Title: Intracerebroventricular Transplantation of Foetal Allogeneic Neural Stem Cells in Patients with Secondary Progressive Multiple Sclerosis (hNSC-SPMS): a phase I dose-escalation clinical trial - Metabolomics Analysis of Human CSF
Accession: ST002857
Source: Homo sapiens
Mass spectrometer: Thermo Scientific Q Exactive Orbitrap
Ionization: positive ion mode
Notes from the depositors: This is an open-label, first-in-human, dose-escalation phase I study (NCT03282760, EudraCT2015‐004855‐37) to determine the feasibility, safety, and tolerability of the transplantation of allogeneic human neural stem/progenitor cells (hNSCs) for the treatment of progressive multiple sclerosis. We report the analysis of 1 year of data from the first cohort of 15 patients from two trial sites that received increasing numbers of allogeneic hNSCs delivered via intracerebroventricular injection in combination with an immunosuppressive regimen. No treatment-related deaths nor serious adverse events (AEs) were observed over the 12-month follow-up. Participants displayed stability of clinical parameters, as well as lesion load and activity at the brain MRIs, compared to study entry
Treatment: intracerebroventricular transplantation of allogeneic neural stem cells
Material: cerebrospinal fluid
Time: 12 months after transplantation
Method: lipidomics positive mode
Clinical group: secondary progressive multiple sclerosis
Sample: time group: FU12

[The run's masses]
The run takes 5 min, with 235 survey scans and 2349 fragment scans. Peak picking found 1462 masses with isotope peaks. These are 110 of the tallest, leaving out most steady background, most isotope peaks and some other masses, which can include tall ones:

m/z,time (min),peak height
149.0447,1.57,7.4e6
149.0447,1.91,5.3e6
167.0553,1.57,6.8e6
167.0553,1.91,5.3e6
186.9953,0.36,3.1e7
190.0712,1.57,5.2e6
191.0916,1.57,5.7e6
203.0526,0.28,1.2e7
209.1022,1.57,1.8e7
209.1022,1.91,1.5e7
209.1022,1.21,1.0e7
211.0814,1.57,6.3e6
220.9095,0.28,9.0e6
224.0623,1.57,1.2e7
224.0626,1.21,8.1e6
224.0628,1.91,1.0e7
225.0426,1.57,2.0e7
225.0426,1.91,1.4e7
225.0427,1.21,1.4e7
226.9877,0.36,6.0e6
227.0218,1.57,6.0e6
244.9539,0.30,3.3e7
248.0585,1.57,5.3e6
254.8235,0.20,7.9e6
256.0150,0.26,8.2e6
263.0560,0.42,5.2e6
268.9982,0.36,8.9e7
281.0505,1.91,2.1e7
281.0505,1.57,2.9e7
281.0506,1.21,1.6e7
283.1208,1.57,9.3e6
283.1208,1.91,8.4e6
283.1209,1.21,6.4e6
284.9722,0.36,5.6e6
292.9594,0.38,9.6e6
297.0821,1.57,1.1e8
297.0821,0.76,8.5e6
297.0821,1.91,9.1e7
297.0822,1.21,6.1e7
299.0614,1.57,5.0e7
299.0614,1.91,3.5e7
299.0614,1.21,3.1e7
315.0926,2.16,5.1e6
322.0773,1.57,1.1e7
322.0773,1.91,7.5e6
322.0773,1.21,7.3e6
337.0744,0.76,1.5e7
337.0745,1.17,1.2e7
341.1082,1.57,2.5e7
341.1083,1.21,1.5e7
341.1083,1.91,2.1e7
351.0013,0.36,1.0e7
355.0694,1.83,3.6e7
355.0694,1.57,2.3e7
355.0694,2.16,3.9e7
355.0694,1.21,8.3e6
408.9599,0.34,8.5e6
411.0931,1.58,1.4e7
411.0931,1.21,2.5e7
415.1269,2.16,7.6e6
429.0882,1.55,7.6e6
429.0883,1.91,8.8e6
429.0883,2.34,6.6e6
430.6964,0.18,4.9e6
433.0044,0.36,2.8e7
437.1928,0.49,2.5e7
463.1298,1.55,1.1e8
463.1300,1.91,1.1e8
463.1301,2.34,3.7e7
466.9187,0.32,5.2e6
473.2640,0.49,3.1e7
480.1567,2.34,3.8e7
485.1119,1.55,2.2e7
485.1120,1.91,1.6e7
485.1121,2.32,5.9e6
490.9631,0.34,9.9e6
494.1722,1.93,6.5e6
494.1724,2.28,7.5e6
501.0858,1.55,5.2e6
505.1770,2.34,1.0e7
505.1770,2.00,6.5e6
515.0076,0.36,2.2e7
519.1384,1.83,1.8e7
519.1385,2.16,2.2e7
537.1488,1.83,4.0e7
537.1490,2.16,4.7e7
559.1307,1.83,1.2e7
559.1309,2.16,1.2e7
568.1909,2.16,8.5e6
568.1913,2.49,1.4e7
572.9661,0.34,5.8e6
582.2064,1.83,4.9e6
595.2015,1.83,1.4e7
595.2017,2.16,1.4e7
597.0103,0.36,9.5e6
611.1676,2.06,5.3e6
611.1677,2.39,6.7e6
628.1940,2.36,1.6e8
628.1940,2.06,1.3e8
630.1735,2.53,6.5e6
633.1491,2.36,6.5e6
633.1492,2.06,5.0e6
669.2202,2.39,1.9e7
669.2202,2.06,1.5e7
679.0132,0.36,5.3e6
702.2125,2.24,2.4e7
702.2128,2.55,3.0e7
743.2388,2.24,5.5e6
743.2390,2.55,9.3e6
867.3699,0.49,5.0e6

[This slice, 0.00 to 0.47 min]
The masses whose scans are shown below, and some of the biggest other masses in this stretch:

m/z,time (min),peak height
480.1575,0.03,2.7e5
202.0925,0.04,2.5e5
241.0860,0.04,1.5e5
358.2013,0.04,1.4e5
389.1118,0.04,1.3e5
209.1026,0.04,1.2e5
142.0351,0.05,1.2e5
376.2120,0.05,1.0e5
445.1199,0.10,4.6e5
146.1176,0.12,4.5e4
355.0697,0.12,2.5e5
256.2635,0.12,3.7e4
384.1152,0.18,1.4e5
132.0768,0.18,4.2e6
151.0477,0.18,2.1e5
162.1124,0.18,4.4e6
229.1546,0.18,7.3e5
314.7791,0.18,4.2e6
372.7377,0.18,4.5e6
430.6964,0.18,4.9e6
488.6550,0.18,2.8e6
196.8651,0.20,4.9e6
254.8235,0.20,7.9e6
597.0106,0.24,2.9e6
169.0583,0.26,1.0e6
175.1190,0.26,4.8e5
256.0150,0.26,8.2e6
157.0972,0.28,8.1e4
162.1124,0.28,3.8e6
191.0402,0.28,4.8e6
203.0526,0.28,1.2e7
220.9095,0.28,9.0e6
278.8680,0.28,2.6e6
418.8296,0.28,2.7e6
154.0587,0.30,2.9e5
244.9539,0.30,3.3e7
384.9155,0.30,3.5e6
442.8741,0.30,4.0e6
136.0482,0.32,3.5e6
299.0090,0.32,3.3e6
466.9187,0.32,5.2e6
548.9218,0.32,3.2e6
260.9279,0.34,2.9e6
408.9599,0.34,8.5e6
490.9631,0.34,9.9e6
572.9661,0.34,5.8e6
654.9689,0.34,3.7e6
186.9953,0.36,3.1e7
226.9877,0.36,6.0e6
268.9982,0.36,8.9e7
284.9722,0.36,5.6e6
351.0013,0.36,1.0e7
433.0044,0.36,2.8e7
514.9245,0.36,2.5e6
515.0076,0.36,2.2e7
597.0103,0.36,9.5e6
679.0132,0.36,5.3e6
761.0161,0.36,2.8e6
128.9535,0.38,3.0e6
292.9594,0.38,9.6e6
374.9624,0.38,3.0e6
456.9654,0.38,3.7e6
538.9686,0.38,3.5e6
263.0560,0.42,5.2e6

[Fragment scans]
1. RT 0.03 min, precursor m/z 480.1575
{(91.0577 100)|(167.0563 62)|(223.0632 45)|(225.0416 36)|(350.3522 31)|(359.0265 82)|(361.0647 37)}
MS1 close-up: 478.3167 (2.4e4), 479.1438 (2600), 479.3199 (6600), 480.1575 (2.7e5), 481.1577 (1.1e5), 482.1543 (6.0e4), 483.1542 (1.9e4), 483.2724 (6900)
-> Reads as siloxane background ion. (p = 0.95)

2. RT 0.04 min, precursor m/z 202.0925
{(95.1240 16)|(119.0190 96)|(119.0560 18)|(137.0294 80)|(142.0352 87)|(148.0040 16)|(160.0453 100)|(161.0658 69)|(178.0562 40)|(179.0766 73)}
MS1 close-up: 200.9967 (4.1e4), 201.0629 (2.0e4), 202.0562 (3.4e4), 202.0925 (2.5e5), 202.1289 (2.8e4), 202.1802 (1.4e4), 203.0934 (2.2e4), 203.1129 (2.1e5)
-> Reads as magnesium adduct ion (MgC7H16NO4+). (p = 0.63)

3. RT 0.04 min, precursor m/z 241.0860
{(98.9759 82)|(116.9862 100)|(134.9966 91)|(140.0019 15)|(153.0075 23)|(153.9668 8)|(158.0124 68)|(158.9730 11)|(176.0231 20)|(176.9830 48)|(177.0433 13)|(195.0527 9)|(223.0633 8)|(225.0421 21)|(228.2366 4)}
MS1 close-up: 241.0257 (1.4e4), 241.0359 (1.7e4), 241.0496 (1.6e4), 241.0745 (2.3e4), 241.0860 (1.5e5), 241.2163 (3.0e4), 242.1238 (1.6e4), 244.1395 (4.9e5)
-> Reads as calcium adduct ion (CaC9H17N2O3+). (p = 0.76)

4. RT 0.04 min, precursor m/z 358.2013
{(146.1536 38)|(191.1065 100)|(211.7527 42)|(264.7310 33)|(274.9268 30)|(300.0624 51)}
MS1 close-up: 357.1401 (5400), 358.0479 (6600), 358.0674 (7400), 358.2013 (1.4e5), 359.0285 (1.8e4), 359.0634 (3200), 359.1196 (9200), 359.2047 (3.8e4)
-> Composition C21H28NO4+; not identified further. Some main peaks are unassigned, so the spectrum may be mixed.

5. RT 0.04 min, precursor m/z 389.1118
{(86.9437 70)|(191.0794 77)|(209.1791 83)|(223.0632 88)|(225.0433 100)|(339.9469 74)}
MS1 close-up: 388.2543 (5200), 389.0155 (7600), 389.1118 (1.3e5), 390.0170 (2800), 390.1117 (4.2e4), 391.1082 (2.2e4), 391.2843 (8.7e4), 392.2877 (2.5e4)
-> Tentative composition C20H16F3N2O3+. This scan alone may not settle the call. (p = 0.83).
Structure candidates for C20H17F3N2O4 [M+H-H2O]+, most likely first:
floctafenine, O=C(OCC(O)CO)c1ccccc1Nc1ccnc2c(C(F)(F)F)cccc12, p=27%
none of these, p=73%
Assigned peaks:
191.0794 = C8H10F3N2+
223.0632 = C14H9NO2+•
225.0433 = C13H7NO3+•

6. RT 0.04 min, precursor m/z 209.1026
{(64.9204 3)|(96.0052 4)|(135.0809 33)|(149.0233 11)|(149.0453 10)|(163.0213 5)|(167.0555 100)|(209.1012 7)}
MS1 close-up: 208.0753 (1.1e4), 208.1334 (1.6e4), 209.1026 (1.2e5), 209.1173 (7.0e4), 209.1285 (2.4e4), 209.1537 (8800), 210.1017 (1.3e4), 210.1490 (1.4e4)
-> Tentative composition C8H17O6+. (p = 0.56) The spectrum may be mixed.
Structure candidates for C8H16O6 [M+H]+, most likely first:
propan-2-yl (2S,3R,4R)-2,3,4,5-tetrahydroxypentanoate, CC(C)OC(=O)C(O)C(O)C(O)CO, p=19%
none of these, p=81%
Assigned peaks:
149.0453 = C5H9O5+
167.0555 = C5H11O6+
209.1012 = precursor

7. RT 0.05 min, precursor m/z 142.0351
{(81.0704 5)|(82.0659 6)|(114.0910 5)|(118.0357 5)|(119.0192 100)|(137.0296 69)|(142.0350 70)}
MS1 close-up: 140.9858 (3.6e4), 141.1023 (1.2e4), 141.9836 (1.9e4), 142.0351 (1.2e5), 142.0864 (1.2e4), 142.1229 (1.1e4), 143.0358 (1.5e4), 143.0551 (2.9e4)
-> Reads as magnesium adduct ion (MgC4H8NO3+). (p = 0.64)

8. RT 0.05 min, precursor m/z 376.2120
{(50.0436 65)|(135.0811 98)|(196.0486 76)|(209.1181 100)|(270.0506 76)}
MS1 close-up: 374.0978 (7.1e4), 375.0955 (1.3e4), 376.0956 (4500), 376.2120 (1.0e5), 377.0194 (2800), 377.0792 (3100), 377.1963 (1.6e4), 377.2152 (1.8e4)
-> [M+NH4]+ of C21H26O5, probably Bisphenol A (2,3-dihydroxypropyl) glycidyl ether, CC(C)(c1ccc(OCC(O)CO)cc1)c1ccc(OCC2CO2)cc1. Some main peaks are unassigned, so the spectrum may be mixed.

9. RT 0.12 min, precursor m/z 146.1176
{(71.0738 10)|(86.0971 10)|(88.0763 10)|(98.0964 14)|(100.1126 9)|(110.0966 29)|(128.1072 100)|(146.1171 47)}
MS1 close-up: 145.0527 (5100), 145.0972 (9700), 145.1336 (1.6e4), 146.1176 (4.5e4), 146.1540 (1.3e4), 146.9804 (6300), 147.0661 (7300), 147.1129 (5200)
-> Composition C7H16NO2+; not identified further. (p = 1.00).
Assigned peaks:
86.0971 = C5H12N+
88.0763 = C4H10NO+
98.0964 = C6H12N+
100.1126 = C6H14N+
110.0966 = C7H12N+
128.1072 = C7H14NO+
146.1171 = precursor

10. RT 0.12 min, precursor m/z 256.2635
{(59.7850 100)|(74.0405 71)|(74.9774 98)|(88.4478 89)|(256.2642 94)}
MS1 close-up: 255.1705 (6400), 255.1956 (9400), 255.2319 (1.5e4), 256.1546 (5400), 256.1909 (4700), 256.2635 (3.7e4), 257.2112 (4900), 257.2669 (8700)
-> Tentative composition C16H34NO+. This scan alone may not settle the call. Some main peaks are unassigned, so the spectrum may be mixed.

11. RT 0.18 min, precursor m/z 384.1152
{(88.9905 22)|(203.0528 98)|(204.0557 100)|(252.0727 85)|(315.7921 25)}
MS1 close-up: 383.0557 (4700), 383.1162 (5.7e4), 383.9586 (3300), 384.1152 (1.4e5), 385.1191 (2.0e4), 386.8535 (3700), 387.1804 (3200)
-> Tentatively S-N6-succinyladenosine, O=C(O)CC(Nc1ncnc2c1ncn2C1OC(CO)C(O)C1O)C(=O)O (C14H17N5O8, [M+H]+). This scan alone may not settle the call. (p = 0.57).
Structure candidates for C14H17N5O8 [M+H]+, most likely first:
S-N6-succinyladenosine, O=C(O)CC(Nc1ncnc2c1ncn2C1OC(CO)C(O)C1O)C(=O)O, p=57%
none of these, p=43%

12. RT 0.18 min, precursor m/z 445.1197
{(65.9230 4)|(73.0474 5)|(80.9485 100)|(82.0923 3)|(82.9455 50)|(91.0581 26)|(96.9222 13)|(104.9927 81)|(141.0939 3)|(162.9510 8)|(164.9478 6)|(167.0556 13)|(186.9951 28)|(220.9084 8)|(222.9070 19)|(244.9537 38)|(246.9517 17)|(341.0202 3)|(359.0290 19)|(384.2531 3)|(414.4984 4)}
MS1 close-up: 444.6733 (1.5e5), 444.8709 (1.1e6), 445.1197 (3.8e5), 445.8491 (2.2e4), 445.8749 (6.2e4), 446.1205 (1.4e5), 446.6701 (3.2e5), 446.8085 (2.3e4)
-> Tentative composition C20H26KN2O5S+. This scan alone may not settle the call. Some main peaks are unassigned, so the spectrum may be mixed. The spectrum may be mixed.

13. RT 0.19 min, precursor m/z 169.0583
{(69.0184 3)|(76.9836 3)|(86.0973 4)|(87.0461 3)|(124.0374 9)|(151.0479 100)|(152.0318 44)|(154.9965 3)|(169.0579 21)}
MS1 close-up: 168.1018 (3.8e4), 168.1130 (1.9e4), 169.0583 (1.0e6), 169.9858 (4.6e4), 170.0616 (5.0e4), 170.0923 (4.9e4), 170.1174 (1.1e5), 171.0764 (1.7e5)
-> C5H10N2O3, seen as [M+Na]+; assigned to Glutamine, NC(=O)CCC(N)C(=O)O. (p = 0.93). Likely class: Carboxylic acids and derivatives.
Structure candidates for C5H10N2O3 [M+Na]+, most likely first:
Glutamine, NC(=O)CCC(N)C(=O)O, p=93%
none of these, p=7%
Assigned peaks:
124.0374 = C4H7NNaO2+
151.0479 = C5H8N2NaO2+
152.0318 = C5H7NNaO3+
169.0579 = precursor

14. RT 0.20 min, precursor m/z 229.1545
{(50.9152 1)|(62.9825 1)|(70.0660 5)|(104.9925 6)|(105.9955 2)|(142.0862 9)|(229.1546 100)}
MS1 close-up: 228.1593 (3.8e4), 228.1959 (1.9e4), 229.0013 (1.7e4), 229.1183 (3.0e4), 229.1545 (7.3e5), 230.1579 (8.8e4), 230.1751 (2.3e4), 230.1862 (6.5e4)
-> Tentatively Tmap, CC(C(=O)N1CCCC1C(=O)[O-])[N+](C)(C)C (C11H21N2O3, [M]+). (p = 0.65). Likely class: Carboxylic acids and derivatives. This scan alone may not settle the call.
Structure candidates for C11H20N2O3 [M]+, most likely first:
Tmap, CC(C(=O)N1CCCC1C(=O)[O-])[N+](C)(C)C, p=65%
none of these, p=35%
Assigned peaks:
70.0660 = C4H8N+
142.0862 = C7H12NO2+
229.1546 = precursor

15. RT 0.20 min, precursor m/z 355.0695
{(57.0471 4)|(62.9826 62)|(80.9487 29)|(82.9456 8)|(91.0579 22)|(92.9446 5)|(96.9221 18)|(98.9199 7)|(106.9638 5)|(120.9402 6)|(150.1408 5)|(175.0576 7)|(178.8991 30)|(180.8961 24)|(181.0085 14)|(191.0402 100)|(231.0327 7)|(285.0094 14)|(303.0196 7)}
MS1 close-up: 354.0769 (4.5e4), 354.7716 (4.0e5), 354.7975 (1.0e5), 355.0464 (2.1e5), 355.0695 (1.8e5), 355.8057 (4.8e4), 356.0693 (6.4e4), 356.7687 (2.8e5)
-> Reads as siloxane background ion. This scan alone may not settle the call. (p = 0.93) The spectrum may be mixed.

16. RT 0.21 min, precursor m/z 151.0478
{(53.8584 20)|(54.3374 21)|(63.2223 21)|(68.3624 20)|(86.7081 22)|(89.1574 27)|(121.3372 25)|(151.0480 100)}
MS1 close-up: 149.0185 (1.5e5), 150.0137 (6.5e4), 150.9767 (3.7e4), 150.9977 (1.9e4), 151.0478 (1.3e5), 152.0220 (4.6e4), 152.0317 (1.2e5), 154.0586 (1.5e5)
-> Composition C5H8N2NaO2+; not identified further. Another ion of the same compound would help confirm this.

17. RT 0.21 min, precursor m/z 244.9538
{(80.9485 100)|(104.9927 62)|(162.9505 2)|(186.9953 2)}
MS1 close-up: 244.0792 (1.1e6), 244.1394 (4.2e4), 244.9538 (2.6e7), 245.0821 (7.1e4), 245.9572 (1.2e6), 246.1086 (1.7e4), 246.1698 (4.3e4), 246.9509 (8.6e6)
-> Reads as inorganic or metal-containing ion. (p = 0.80)

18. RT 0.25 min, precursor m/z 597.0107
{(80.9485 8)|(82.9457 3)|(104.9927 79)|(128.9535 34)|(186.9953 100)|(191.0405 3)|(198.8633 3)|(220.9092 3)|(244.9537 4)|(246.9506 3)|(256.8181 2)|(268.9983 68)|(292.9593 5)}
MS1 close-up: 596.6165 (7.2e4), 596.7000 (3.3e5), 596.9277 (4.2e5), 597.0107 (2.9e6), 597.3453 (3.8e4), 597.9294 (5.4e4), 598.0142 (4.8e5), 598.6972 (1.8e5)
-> Reads as salt cluster ion (C14H21O14Na8+). (p = 0.94)

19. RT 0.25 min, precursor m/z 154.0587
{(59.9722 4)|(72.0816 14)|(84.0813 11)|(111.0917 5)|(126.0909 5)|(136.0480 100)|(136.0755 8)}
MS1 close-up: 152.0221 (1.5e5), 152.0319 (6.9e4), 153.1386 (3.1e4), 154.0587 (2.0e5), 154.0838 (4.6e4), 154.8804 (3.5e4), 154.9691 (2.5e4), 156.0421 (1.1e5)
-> Composition C4H9N3NaO2+; not identified further. (p = 0.93). Likely class: Carboxylic acids and derivatives. This scan alone may not settle the call.
Structure candidates for C4H9N3O2 [M+Na]+, most likely first:
Creatine, CN(CC(=O)O)C(=N)N, p=30%
none of these, p=70%
Assigned peaks:
136.0480 = C4H7N3NaO+

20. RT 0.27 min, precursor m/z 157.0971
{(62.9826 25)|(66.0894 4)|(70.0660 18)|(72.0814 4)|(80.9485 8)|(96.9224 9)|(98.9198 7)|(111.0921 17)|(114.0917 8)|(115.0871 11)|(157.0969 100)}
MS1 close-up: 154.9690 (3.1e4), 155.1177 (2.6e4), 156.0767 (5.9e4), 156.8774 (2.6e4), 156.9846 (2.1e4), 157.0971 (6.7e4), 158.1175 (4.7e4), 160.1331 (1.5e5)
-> Ion C7H13N2O2+, likely [M+H]+ of C7H12N2O2; structure open. (p = 0.89). Likely class: Carboxylic acids and derivatives.
Structure candidates for C7H12N2O2 [M+H]+, most likely first:
4-Homoectoine, CC1=NCCCC(C(=O)O)N1, p=37%
CC1=NC(C(=O)O)CC(C)N1 (in silico), p=3%
none of these, p=60%
Assigned peaks:
70.0660 = C4H8N+
72.0814 = C4H10N+
111.0921 = C6H11N2+
114.0917 = C6H12NO+
115.0871 = C5H11N2O+
157.0969 = precursor

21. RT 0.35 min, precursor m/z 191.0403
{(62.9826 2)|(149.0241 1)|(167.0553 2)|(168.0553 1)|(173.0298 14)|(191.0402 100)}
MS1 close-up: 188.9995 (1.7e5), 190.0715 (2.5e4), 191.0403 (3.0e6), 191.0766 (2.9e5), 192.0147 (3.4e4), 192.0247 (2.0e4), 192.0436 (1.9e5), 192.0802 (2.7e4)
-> Comes out with scan 13, and the two masses fit one molecule, C5H10N2O3, as [M+Na]+ there and [M+2Na-H]+ here. Going by this scan only: Neutral losses: H2O to 173.0298.

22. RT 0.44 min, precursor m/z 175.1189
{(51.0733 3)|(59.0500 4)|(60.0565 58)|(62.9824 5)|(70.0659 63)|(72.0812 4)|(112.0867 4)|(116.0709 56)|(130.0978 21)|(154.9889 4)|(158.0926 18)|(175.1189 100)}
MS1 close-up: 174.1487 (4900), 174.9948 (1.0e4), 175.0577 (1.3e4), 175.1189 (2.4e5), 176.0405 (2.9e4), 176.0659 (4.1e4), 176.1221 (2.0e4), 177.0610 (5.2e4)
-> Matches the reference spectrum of Arginine. Formula C6H14N4O2, ion [M+H]+, structure C(=O)(O)C(N)CCCNC(=N)N. Belongs to Organic acids and derivatives / Carboxylic acids and derivatives.
Assigned peaks:
70.0659 = C4H8N+
72.0812 = C4H10N+
112.0867 = C5H10N3+
116.0709 = C5H10NO2+ (*CCCC(N)C(=O)O)
130.0978 = C5H12N3O+
158.0926 = C6H12N3O2+
175.1189 = precursor

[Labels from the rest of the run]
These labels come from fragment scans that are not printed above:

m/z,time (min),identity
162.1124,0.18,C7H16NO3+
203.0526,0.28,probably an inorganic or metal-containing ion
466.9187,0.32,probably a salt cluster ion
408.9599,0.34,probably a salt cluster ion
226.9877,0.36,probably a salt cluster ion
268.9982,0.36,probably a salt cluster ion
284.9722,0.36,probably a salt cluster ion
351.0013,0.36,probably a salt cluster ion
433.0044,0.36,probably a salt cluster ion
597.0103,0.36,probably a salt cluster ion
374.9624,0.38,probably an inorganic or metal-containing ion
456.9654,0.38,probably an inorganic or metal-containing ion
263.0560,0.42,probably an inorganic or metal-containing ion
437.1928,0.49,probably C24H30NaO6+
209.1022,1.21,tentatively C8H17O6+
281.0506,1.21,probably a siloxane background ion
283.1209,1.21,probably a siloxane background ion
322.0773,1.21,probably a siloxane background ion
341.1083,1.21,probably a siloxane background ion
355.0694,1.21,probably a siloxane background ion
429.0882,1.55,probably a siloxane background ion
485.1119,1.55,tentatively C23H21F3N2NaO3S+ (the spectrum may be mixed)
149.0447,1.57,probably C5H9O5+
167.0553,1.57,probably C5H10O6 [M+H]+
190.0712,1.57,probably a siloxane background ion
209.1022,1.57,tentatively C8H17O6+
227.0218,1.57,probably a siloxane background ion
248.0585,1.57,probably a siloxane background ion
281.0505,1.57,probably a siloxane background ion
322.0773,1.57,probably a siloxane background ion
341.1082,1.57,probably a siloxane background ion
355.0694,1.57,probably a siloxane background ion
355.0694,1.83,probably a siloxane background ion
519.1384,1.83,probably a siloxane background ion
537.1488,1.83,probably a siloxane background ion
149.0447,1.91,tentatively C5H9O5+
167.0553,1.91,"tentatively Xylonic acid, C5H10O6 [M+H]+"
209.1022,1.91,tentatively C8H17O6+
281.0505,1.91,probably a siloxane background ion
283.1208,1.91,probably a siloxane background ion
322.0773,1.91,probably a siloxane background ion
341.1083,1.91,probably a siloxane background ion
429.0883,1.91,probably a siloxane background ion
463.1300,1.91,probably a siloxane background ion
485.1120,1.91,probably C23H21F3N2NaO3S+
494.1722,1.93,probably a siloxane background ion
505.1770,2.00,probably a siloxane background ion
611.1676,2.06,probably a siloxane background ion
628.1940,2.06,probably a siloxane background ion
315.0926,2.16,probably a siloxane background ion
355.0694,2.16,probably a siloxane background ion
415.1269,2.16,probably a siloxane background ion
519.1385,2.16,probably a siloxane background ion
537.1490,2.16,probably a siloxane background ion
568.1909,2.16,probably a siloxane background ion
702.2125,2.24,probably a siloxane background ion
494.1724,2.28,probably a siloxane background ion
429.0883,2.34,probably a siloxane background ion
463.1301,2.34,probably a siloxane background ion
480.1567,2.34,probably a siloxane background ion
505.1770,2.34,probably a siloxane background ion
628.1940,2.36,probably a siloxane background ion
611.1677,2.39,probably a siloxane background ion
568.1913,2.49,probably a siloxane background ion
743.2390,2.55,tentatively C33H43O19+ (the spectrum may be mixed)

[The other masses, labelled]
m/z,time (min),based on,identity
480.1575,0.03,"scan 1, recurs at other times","probably a siloxane background ion (perhaps background, or a peak's tail)"
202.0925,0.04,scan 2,probably a magnesium adduct ion
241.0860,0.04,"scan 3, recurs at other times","probably a calcium adduct ion (perhaps background, or a peak's tail)"
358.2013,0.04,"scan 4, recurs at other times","probably C21H28NO4+ (the spectrum may be mixed) (perhaps background, or a peak's tail)"
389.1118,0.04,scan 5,tentatively C20H16F3N2O3+
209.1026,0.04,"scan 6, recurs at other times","tentatively C8H17O6+ (the spectrum may be mixed) (perhaps background, or a peak's tail)"
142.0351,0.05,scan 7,probably a magnesium adduct ion
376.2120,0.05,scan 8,"likely Bisphenol A (2,3-dihydroxypropyl) glycidyl ether, C21H26O5 [M+NH4]+ (the spectrum may be mixed), usually a lab contaminant"
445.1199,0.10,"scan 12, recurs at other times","tentatively C20H26KN2O5S+ (the spectrum may be mixed) (perhaps background, or a peak's tail)"
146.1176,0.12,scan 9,C7H16NO2+
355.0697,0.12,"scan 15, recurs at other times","probably a siloxane background ion (perhaps background, or a peak's tail)"
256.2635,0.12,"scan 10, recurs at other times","tentatively C16H34NO+ (the spectrum may be mixed) (perhaps background, or a peak's tail)"
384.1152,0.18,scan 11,"tentatively S-N6-succinyladenosine, C14H17N5O8 [M+H]+"
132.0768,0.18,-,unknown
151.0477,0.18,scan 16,probably C5H8N2NaO2+
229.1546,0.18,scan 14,"tentatively Tmap, C11H21N2O3 [M]+"
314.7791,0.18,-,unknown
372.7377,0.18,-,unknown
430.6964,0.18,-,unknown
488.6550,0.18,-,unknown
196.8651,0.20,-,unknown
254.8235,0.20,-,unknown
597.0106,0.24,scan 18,probably a salt cluster ion
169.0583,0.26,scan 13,"Glutamine, C5H10N2O3 [M+Na]+"
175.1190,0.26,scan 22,"putatively Arginine, C6H14N4O2 [M+H]+"
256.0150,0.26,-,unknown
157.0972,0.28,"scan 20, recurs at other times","probably C7H12N2O2 [M+H]+ (perhaps background, or a peak's tail)"
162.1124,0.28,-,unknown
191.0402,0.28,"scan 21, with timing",probably [M+2Na-H]+ of the molecule that gives 169.0583 (Glutamine)
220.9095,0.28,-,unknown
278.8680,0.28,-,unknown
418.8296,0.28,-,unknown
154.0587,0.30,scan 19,probably C4H9N3NaO2+
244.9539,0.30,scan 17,probably an inorganic or metal-containing ion
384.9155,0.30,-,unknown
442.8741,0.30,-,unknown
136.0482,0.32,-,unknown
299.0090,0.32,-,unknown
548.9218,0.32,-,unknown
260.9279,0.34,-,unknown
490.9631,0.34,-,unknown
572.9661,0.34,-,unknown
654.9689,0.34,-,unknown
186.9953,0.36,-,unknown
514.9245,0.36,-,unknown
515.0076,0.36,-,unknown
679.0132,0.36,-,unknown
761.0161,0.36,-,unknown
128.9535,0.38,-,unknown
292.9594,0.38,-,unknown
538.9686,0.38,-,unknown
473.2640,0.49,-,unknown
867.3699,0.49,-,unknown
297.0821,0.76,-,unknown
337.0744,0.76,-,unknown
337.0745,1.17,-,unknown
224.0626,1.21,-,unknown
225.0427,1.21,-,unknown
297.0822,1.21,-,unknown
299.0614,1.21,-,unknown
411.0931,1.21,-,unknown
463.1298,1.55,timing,probably [M+H]+ of the molecule that gives 485.1119 (tentatively C23H21F3N2O3S)
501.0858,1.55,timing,probably [M+K]+ of the molecule that gives 485.1119 (tentatively C23H21F3N2O3S)
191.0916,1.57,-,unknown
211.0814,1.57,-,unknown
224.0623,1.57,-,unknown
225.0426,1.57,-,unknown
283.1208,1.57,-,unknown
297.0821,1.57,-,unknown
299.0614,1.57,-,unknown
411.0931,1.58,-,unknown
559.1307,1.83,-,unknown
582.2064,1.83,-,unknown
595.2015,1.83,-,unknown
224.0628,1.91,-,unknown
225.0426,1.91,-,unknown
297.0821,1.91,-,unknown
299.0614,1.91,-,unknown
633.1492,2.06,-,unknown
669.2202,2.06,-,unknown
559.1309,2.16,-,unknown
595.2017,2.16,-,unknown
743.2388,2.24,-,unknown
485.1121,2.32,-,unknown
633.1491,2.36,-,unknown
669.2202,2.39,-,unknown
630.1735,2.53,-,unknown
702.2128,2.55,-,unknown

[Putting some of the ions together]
- At 0.26 min, 2 masses probably come from one molecule, Glutamine (C5H10N2O3): 169.0583 [M+Na]+ and 191.0402 [M+2Na-H]+.
- At 1.55 min, 3 masses probably come from one molecule, C23H21F3N2O3S: 485.1119 [M+Na]+, 463.1298 [M+H]+ and 501.0858 [M+K]+.